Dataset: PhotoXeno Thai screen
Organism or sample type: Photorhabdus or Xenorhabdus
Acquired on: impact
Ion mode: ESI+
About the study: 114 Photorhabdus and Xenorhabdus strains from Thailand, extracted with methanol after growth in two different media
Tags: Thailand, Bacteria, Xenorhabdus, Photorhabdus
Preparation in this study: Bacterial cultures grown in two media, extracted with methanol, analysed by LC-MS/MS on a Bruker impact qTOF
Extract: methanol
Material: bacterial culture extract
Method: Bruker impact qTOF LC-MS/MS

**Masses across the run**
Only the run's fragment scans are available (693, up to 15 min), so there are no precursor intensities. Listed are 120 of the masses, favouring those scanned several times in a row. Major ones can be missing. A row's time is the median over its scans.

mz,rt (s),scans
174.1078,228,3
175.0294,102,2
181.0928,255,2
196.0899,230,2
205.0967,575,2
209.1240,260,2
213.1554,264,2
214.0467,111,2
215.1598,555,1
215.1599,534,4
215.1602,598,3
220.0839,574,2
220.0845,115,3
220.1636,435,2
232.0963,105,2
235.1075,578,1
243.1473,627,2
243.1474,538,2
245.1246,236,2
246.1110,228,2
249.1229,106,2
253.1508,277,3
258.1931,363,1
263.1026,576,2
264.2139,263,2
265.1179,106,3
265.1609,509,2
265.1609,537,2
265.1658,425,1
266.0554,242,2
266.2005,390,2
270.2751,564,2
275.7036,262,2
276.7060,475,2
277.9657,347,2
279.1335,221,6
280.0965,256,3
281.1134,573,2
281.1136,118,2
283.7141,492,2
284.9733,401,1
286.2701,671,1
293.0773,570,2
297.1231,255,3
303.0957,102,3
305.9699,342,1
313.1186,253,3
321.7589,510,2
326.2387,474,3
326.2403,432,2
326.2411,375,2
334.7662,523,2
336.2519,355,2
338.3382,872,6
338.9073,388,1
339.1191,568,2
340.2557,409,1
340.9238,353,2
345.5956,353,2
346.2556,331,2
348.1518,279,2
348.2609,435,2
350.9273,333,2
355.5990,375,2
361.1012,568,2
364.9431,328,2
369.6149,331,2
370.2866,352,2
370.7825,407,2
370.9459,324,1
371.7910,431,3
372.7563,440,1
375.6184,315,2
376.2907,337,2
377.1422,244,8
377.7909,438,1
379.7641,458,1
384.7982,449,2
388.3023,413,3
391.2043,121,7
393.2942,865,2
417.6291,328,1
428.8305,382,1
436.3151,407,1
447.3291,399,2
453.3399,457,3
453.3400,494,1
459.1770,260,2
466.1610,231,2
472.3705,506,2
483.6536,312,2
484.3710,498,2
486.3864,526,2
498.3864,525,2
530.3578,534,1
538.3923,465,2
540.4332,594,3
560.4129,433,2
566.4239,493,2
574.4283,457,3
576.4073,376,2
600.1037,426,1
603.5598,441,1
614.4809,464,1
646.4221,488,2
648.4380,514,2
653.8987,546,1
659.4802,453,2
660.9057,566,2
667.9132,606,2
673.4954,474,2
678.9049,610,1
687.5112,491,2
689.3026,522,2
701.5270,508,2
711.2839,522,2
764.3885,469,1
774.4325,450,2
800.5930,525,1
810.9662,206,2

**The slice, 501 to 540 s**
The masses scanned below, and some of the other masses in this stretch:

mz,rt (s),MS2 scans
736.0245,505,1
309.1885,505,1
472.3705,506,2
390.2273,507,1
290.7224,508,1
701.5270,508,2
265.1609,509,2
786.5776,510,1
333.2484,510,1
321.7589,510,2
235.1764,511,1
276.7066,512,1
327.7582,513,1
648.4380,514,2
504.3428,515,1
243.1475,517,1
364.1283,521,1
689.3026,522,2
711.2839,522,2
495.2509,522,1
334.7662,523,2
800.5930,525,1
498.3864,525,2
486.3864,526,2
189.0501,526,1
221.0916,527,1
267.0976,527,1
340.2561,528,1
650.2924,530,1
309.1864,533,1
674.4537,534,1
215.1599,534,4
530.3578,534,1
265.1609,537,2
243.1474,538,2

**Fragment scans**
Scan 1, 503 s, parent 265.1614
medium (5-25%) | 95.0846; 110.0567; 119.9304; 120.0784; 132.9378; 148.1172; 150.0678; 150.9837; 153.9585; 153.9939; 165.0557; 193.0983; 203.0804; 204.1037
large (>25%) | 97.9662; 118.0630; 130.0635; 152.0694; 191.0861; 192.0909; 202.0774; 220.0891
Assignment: Formula: undetermined. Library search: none.

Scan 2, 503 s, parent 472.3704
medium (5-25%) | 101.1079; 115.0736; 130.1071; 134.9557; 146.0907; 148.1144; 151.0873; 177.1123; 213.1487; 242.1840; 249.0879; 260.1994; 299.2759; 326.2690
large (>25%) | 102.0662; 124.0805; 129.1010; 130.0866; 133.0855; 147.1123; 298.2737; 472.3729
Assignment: Likely formula C25H49N3O5 ([M+H]+, ion C25H50N3O5+). This scan alone may not settle the call. Estimated probability 0.91.
Annotated peaks:
- 101.1079 C5H13N2+
- 102.0662 C3H8N3O+
- 115.0736 C6H11O2+
- 130.0866 C6H12NO2+
- 146.0907 C5H12N3O2+
- 147.1123 C6H15N2O2+
- 151.0873 C8H11N2O+
- 213.1487 C12H21O3+
- 242.1840 C12H24N3O2+
- 298.2737 C18H36NO2+ (loss of C7H14N2O3)
- 326.2690 C19H36NO3+ (loss of C6H14N2O2)
- 472.3729 precursor

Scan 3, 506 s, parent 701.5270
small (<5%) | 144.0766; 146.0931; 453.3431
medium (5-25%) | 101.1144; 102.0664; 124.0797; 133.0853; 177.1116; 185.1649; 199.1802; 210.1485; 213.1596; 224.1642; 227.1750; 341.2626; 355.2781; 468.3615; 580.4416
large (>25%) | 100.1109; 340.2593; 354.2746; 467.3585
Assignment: Likely Rhabdopeptide 700.5, CNC(C(=O)N(C)C(CC(C)C)C(=O)N(C)C(C(=O)N(C)C(C(=O)N(C)C(C(=O)NCCc1ccccc1)C(C)C)C(C)C)C(C)C)C(C)C or a close isomer (C39H68N6O5, [M+H]+). Estimated probability 0.77.
Annotated peaks:
- 100.1109 C6H14N+
- 102.0664 C3H8N3O+
- 144.0766 C5H10N3O2+
- 185.1649 C10H21N2O+
- 199.1802 C11H23N2O+
- 210.1485 C12H20NO2+
- 213.1596 C11H21N2O2+
- 224.1642 C13H22NO2+
- 227.1750 C12H23N2O2+

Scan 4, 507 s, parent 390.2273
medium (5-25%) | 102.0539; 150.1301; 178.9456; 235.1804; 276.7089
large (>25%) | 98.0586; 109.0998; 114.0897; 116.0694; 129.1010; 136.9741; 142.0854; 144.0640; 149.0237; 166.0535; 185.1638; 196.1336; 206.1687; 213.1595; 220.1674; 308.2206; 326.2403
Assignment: By mass alone: 116.0694 C5H10NO2+, 102.0539 C4H8NO2+. Formula: undetermined. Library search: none.

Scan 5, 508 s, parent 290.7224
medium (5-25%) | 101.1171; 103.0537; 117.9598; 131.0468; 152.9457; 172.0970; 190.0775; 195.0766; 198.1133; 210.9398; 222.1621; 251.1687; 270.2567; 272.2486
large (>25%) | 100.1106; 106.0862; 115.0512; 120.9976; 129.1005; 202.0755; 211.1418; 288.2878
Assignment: Formula: undetermined. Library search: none.

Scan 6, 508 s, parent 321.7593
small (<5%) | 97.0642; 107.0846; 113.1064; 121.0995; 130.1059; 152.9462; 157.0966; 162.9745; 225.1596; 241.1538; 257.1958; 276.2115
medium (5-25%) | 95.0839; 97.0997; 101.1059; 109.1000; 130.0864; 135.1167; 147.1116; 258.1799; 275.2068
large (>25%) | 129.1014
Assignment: By mass alone: 101.1059 C5H13N2+, 97.0997 C7H13+. Formula: undetermined. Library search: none.

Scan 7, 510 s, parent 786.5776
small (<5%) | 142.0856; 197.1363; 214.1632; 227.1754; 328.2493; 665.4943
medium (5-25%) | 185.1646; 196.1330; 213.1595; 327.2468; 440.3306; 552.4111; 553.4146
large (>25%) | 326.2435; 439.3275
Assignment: Tentatively CNC(C(=O)NC(C(=O)N(C)C(C(=O)N(C)C(C(=O)N(C)C(C(=O)N(C)C(C(=O)NCCc1ccccc1)C(C)C)C(C)C)C(C)C)C(C)C)C(C)C)C(C)C or a related isomer (C43H75N7O6, [M+H]+). Estimated probability 0.51.
Structure candidates for C43H75N7O6 [M+H]+, most likely first:
- CNC(C(=O)NC(C(=O)N(C)C(C(=O)N(C)C(C(=O)N(C)C(C(=O)N(C)C(C(=O)NCCc1ccccc1)C(C)C)C(C)C)C(C)C)C(C)C)C(C)C)C(C)C (0.33)
- CC(C)C(N)C(=O)N(C)C(C(=O)N(C)C(C(=O)N(C)C(C(=O)N(C)C(C(=O)N(C)C(C(=O)NCCc1ccccc1)C(C)C)C(C)C)C(C)C)C(C)C)C(C)C (in silico) (0.04)
- something else (0.63)
Annotated peaks:
- 142.0856 C7H12NO2+
- 185.1646 C10H21N2O+
- 196.1330 C11H18NO2+
- 213.1595 C11H21N2O2+

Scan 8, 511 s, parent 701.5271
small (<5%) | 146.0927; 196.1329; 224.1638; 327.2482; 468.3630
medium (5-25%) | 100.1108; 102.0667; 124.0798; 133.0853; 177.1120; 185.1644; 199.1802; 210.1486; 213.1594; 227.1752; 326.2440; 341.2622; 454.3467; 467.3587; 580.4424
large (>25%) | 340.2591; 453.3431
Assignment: Likely Rhabdopeptide 700.5, CNC(C(=O)N(C)C(CC(C)C)C(=O)N(C)C(C(=O)N(C)C(C(=O)N(C)C(C(=O)NCCc1ccccc1)C(C)C)C(C)C)C(C)C)C(C)C or a close isomer (C39H68N6O5, [M+H]+). Estimated probability 0.70. Class: Carboxylic acids and derivatives.
Annotated peaks:
- 100.1108 C6H14N+
- 102.0667 C3H8N3O+
- 146.0927 C5H12N3O2+
- 185.1644 C10H21N2O+
- 199.1802 C11H23N2O+
- 210.1486 C12H20NO2+
- 213.1594 C11H21N2O2+
- 227.1752 C12H23N2O2+

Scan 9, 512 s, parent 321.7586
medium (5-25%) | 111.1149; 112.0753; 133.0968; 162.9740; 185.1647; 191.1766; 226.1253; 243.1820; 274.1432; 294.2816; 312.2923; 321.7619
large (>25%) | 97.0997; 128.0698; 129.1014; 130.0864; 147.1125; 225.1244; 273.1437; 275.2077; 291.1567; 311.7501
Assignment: By mass alone: 111.1149 C8H15+, 97.0997 C7H13+. Formula: undetermined. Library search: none.

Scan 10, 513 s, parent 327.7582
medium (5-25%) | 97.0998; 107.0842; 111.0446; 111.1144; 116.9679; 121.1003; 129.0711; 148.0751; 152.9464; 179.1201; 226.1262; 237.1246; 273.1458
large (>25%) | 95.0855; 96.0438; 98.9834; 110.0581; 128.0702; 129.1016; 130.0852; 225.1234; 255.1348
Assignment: By mass alone: 111.1144 C8H15+, 97.0998 C7H13+, 95.0855 C7H11+. Formula: undetermined. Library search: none.

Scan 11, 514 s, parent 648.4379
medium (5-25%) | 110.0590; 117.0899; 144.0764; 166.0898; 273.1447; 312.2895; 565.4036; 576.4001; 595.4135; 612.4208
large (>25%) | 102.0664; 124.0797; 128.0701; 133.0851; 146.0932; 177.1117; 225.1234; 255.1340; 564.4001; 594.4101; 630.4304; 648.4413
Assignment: Precursor loses H2O to 630.4304, 2 H2O to 612.4208, 3 H2O to 594.4101. Formula: undetermined. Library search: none.

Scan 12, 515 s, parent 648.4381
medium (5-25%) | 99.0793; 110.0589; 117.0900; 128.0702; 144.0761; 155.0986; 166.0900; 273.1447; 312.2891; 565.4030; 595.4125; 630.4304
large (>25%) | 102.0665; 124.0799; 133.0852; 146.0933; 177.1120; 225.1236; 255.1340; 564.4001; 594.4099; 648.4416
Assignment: Precursor loses H2O to 630.4304, 3 H2O to 594.4099. Formula: undetermined. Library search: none.

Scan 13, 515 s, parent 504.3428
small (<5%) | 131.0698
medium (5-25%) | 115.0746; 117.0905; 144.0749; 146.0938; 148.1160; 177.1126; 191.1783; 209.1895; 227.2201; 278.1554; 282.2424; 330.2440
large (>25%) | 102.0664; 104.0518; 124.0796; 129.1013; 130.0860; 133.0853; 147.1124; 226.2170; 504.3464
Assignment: Likely formula C25H49N3O5S ([M+H]+, ion C25H50N3O5S+). This scan alone may not settle the call. Estimated probability 0.92.
Structure candidates for C25H49N3O5S [M+H]+, most likely first:
- CCCCCCCCCCCC(O)CC(=O)NC(CCSC)C(=O)NC(CCCCN)C(=O)O (in silico) (0.19)
- something else (0.81)
Annotated peaks:
- 102.0664 C3H8N3O+
- 104.0518 C4H10NS+
- 115.0746 C6H11O2+
- 117.0905 C6H13O2+
- 130.0860 C6H12NO2+
- 131.0698 C6H11O3+
- 144.0749 C5H10N3O2+
- 146.0938 C10H12N+
- 147.1124 C6H15N2O2+
- 191.1783 C14H23+
- 209.1895 C14H25O+
- 226.2170 C14H28NO+
- 282.2424 C17H32NO2+
- 330.2440 C18H36NO2S+ (loss of C7H14N2O3)
- 504.3464 precursor

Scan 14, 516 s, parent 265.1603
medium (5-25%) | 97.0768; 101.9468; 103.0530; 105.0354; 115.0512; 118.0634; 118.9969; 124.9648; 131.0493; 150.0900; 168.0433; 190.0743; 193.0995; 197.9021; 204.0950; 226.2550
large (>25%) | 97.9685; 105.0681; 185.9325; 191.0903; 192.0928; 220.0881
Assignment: Formula: undetermined. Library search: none.

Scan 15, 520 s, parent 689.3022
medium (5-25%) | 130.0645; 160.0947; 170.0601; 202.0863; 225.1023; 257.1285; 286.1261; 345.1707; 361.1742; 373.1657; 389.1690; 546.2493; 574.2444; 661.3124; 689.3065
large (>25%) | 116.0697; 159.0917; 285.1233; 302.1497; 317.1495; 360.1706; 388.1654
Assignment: [M+H]+, C39H40N6O6, c1cccc(CC(=O)NC2C(=O)NC(Cc3c[nH]c4ccccc34)C(=O)NC(Cc3c[nH]c4ccccc34)C(=O)N3CCCC3C(=O)OC2C)c1, xeneprotide A [level 2].
Annotated peaks:
- 116.0697 C5H10NO2+
- 130.0645 C9H8N+ indolylmethyl (quinolinium)
- 159.0917 C10H11N2+ tryptophan immonium
- 170.0601 C11H8NO+
- 202.0863 C12H12NO2+
- 225.1023 C14H13N2O+
- 574.2444 C34H32N5O4+ (loss of C5H9NO2)
- 661.3124 C38H41N6O5+ (loss of CO)
- 689.3065 precursor

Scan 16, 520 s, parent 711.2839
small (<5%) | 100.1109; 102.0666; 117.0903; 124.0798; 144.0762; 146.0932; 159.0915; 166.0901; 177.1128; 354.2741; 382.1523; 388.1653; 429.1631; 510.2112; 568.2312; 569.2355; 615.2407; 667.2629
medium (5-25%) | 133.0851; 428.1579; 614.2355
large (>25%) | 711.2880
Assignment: Comes out with scan 15, and together they fit one molecule, C39H40N6O6, as [M+H]+ there and [M+Na]+ here. Tentatively xeneprotide A, CC1OC(=O)C2CCCN2C(=O)C(Cc2c[nH]c3ccccc23)NC(=O)C(Cc2c[nH]c3ccccc23)NC(=O)C1NC(=O)Cc1ccccc1 or a related isomer (C39H40N6O6, [M+Na]+). This scan alone may not settle the call. Estimated probability 0.62.
Structure candidates for C39H40N6O6 [M+Na]+, most likely first:
- xeneprotide A, CC1OC(=O)C2CCCN2C(=O)C(Cc2c[nH]c3ccccc23)NC(=O)C(Cc2c[nH]c3ccccc23)NC(=O)C1NC(=O)Cc1ccccc1 (0.19)
- C=CC(=O)NC(Cc1ccccc1)C(=O)NC(Cc1c[nH]c2ccccc12)C(=O)NC(Cc1c[nH]c2ccccc12)C(=O)N1CCCC1C(=O)O (in silico) (0.03)
- something else (0.78)
Annotated peaks:
- 100.1109 C6H14N+
- 102.0666 C3H8N3O+
- 117.0903 C6H13O2+
- 159.0915 C10H11N2+
- 711.2880 precursor

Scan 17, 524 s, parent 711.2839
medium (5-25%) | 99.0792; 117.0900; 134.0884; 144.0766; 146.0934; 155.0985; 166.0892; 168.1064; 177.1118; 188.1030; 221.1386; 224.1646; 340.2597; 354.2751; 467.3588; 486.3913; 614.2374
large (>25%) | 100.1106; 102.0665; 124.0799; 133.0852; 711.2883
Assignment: Elutes with scan 15, and the two masses fit one molecule, C39H40N6O6, as [M+H]+ there and [M+Na]+ here. Tentatively xeneprotide A, CC1OC(=O)C2CCCN2C(=O)C(Cc2c[nH]c3ccccc23)NC(=O)C(Cc2c[nH]c3ccccc23)NC(=O)C1NC(=O)Cc1ccccc1 or a related isomer (C39H40N6O6, [M+Na]+). This scan alone may not settle the call. Estimated probability 0.51.
Structure candidates for C39H40N6O6 [M+Na]+, most likely first:
- xeneprotide A, CC1OC(=O)C2CCCN2C(=O)C(Cc2c[nH]c3ccccc23)NC(=O)C(Cc2c[nH]c3ccccc23)NC(=O)C1NC(=O)Cc1ccccc1 (0.14)
- something else (0.86)
Annotated peaks:
- 99.0792 C6H11O+
- 100.1106 C6H14N+
- 102.0665 C3H8N3O+
- 117.0900 C6H13O2+
- 224.1646 C13H22NO2+
- 711.2883 precursor

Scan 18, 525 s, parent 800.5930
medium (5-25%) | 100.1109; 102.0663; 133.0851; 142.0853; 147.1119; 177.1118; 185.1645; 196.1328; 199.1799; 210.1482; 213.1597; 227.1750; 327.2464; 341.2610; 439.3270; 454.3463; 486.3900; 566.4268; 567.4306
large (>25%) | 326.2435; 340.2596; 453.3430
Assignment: Likely formula C44H77N7O6 ([M+H]+, ion C44H78N7O6+). Estimated probability 0.75.
Structure candidates for C44H77N7O6 [M+H]+, most likely first:
- Rhabdopeptide 5, CNC(CC(C)C)C(=O)N(C)C(C(=O)NC(C(=O)N(C)C(C(=O)N(C)C(C(=O)N(C)C(C(=O)NCCc1ccccc1)C(C)C)C(C)C)C(C)C)C(C)C)C(C)C (0.15)
- CNC(CC(C)C)C(=O)NC(C(=O)N(C)C(C(=O)N(C)C(C(=O)N(C)C(C(=O)N(C)C(C(=O)NCCc1ccccc1)C(C)C)C(C)C)C(C)C)C(C)C)C(C)C (0.05)
- CC(C)C(NC(=O)C(C(C)C)N(C)C)C(=O)N(C)C(C(=O)N(C)C(C(=O)N(C)C(C(=O)N(C)C(C(=O)NCCc1ccccc1)C(C)C)C(C)C)C(C)C)C(C)C (in silico) (0.05)
- something else (0.75)
Annotated peaks:
- 100.1109 C6H14N+
- 102.0663 C3H8N3O+
- 142.0853 C7H12NO2+
- 147.1119 C6H15N2O2+
- 185.1645 C10H21N2O+
- 196.1328 C11H18NO2+
- 199.1799 C11H23N2O+
- 210.1482 C12H20NO2+
- 213.1597 C11H21N2O2+
- 227.1750 C12H23N2O2+

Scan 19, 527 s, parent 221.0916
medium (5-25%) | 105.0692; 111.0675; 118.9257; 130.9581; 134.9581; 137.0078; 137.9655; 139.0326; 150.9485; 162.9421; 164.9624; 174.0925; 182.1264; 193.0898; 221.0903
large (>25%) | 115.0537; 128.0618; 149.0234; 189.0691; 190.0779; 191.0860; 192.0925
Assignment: Formula: undetermined. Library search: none.

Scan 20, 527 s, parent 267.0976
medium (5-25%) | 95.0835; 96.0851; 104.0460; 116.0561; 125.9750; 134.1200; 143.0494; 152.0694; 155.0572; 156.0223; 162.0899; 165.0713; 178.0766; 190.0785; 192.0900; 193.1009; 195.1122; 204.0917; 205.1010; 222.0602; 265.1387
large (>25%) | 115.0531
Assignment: Tentative composition C17H15O3+. This scan alone may not settle the call. Estimated probability 0.81.
Annotated peaks:
- 115.0531 C9H7+ (loss of C8H8O3)
- 143.0494 C10H7O+ (loss of C7H8O2)
- 193.1009 C15H13+ (loss of C2H2O3)
- 205.1010 C16H13+ (loss of CH2O3)

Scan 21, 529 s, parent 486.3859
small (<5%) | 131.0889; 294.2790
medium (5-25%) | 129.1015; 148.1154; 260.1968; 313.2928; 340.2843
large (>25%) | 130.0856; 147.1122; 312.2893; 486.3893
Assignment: Likely formula C26H51N3O5 ([M+H]+, ion C26H52N3O5+). Estimated probability 1.00. Class: Polypeptides.
Structure candidates for C26H51N3O5 [M+H]+, most likely first:
- CCCCCCCCCCCC(O)CC(=O)NC(C(=O)NC(CCCCN)C(=O)O)C(C)CC (in silico) (0.09)
- CCCCCCCCCCCC(O)CC(=O)NC(CC(C)C)C(=O)NC(CCCCN)C(=O)O (in silico) (0.04)
- something else (0.87)
Annotated peaks:
- 130.0856 C6H12NO2+
- 147.1122 C6H15N2O2+
- 312.2893 C19H38NO2+ (loss of C7H14N2O3)
- 340.2843 C20H38NO3+ (loss of C6H14N2O2)
- 486.3893 precursor

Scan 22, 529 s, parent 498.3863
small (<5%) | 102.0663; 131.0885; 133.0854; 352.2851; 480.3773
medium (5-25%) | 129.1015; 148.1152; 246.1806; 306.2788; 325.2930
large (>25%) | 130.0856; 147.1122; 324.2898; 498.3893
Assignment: Likely formula C27H51N3O5 ([M+H]+, ion C27H52N3O5+). Estimated probability 0.80.
Annotated peaks:
- 130.0856 C6H12NO2+
- 147.1122 C6H15N2O2+
- 246.1806 C11H24N3O3+
- 306.2788 C20H36NO+ (loss of C7H16N2O4)
- 324.2898 C20H38NO2+ (loss of C7H14N2O3)
- 498.3893 precursor

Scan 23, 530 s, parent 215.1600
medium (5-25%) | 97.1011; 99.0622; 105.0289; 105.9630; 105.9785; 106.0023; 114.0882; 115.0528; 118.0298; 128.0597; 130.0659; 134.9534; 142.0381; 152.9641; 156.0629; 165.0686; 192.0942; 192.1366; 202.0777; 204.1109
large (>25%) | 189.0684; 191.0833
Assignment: By mass alone: 97.1011 C7H13+. Formula: undetermined. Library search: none.

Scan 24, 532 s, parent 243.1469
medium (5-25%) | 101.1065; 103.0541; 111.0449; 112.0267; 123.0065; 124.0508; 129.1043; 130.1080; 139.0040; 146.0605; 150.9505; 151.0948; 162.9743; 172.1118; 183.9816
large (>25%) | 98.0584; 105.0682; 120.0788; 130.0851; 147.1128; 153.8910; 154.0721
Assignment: By mass alone: 101.1065 C5H13N2+. Ranked ion formulas (unconfirmed): C15H19N2O+ 0.40. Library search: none.

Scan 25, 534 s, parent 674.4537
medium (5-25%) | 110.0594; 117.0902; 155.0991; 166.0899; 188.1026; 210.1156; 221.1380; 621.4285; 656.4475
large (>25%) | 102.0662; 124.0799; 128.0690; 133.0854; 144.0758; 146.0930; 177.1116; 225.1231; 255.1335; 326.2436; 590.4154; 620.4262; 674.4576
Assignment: Precursor loses H2O to 656.4475, 3 H2O to 620.4262. Formula: undetermined. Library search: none.

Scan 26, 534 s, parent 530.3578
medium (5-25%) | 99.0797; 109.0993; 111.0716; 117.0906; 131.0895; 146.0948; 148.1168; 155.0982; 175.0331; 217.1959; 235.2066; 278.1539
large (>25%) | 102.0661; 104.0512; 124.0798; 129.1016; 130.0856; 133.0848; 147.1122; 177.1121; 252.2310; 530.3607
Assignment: Tentative composition C27H52N3O5S+. Estimated probability 0.65.
Structure candidates for C27H51N3O5S [M+H]+, most likely first:
- CCCCCCC=CCCCCCC(O)CC(=O)NC(CCSC)C(=O)NC(CCCCN)C(=O)O (in silico) (0.19)
- something else (0.81)
Annotated peaks:
- 99.0797 C6H11O+
- 102.0661 C3H8N3O+
- 104.0512 C4H10NS+
- 109.0993 C8H13+
- 117.0906 C6H13O2+
- 130.0856 C6H12NO2+
- 146.0948 C10H12N+
- 147.1122 C6H15N2O2+
- 235.2066 C16H27O+
- 252.2310 C16H30NO+
- 530.3607 precursor

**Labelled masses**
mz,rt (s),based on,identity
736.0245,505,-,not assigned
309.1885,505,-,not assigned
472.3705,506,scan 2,probably C25H49N3O5 [M+H]+
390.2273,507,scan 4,not assigned
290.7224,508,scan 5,not assigned
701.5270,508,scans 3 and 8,"likely Rhabdopeptide 700.5 or an isomer, C39H68N6O5 [M+H]+"
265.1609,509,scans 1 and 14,not assigned
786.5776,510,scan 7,"tentatively CNC(C(=O)NC(C(=O)N(C)C(C(=O)N(C)C(C(=O)N(C)C(C(=O)N(C)C(C(=O)NCCc1ccccc1)C(C)C)C(C)C)C(C)C)C(C)C)C(C)C)C(C)C or an isomer, C43H75N7O6 [M+H]+"
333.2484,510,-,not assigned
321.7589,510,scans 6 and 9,not assigned
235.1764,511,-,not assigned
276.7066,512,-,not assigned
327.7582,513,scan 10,not assigned
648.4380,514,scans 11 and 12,not assigned
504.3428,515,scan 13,probably C25H49N3O5S [M+H]+
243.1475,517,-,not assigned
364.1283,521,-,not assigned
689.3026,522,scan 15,"putatively xeneprotide A, C39H40N6O6 [M+H]+"
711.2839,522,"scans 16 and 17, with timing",probably [M+Na]+ of the molecule that gives 689.3026 (putatively xeneprotide A)
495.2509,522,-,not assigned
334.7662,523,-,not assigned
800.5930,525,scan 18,probably C44H77N7O6 [M+H]+
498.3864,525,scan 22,probably C27H51N3O5 [M+H]+
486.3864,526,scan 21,probably C26H51N3O5 [M+H]+
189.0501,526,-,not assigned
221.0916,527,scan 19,not assigned
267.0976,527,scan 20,tentatively C17H15O3+
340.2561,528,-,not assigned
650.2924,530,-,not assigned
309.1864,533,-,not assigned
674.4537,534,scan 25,not assigned
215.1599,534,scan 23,not assigned
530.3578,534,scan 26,tentatively C27H52N3O5S+
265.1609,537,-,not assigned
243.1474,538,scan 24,not assigned

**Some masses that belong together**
- At 522 s, 2 masses probably come from one molecule, putatively xeneprotide A (C39H40N6O6): 689.3026 [M+H]+ and 711.2839 [M+Na]+.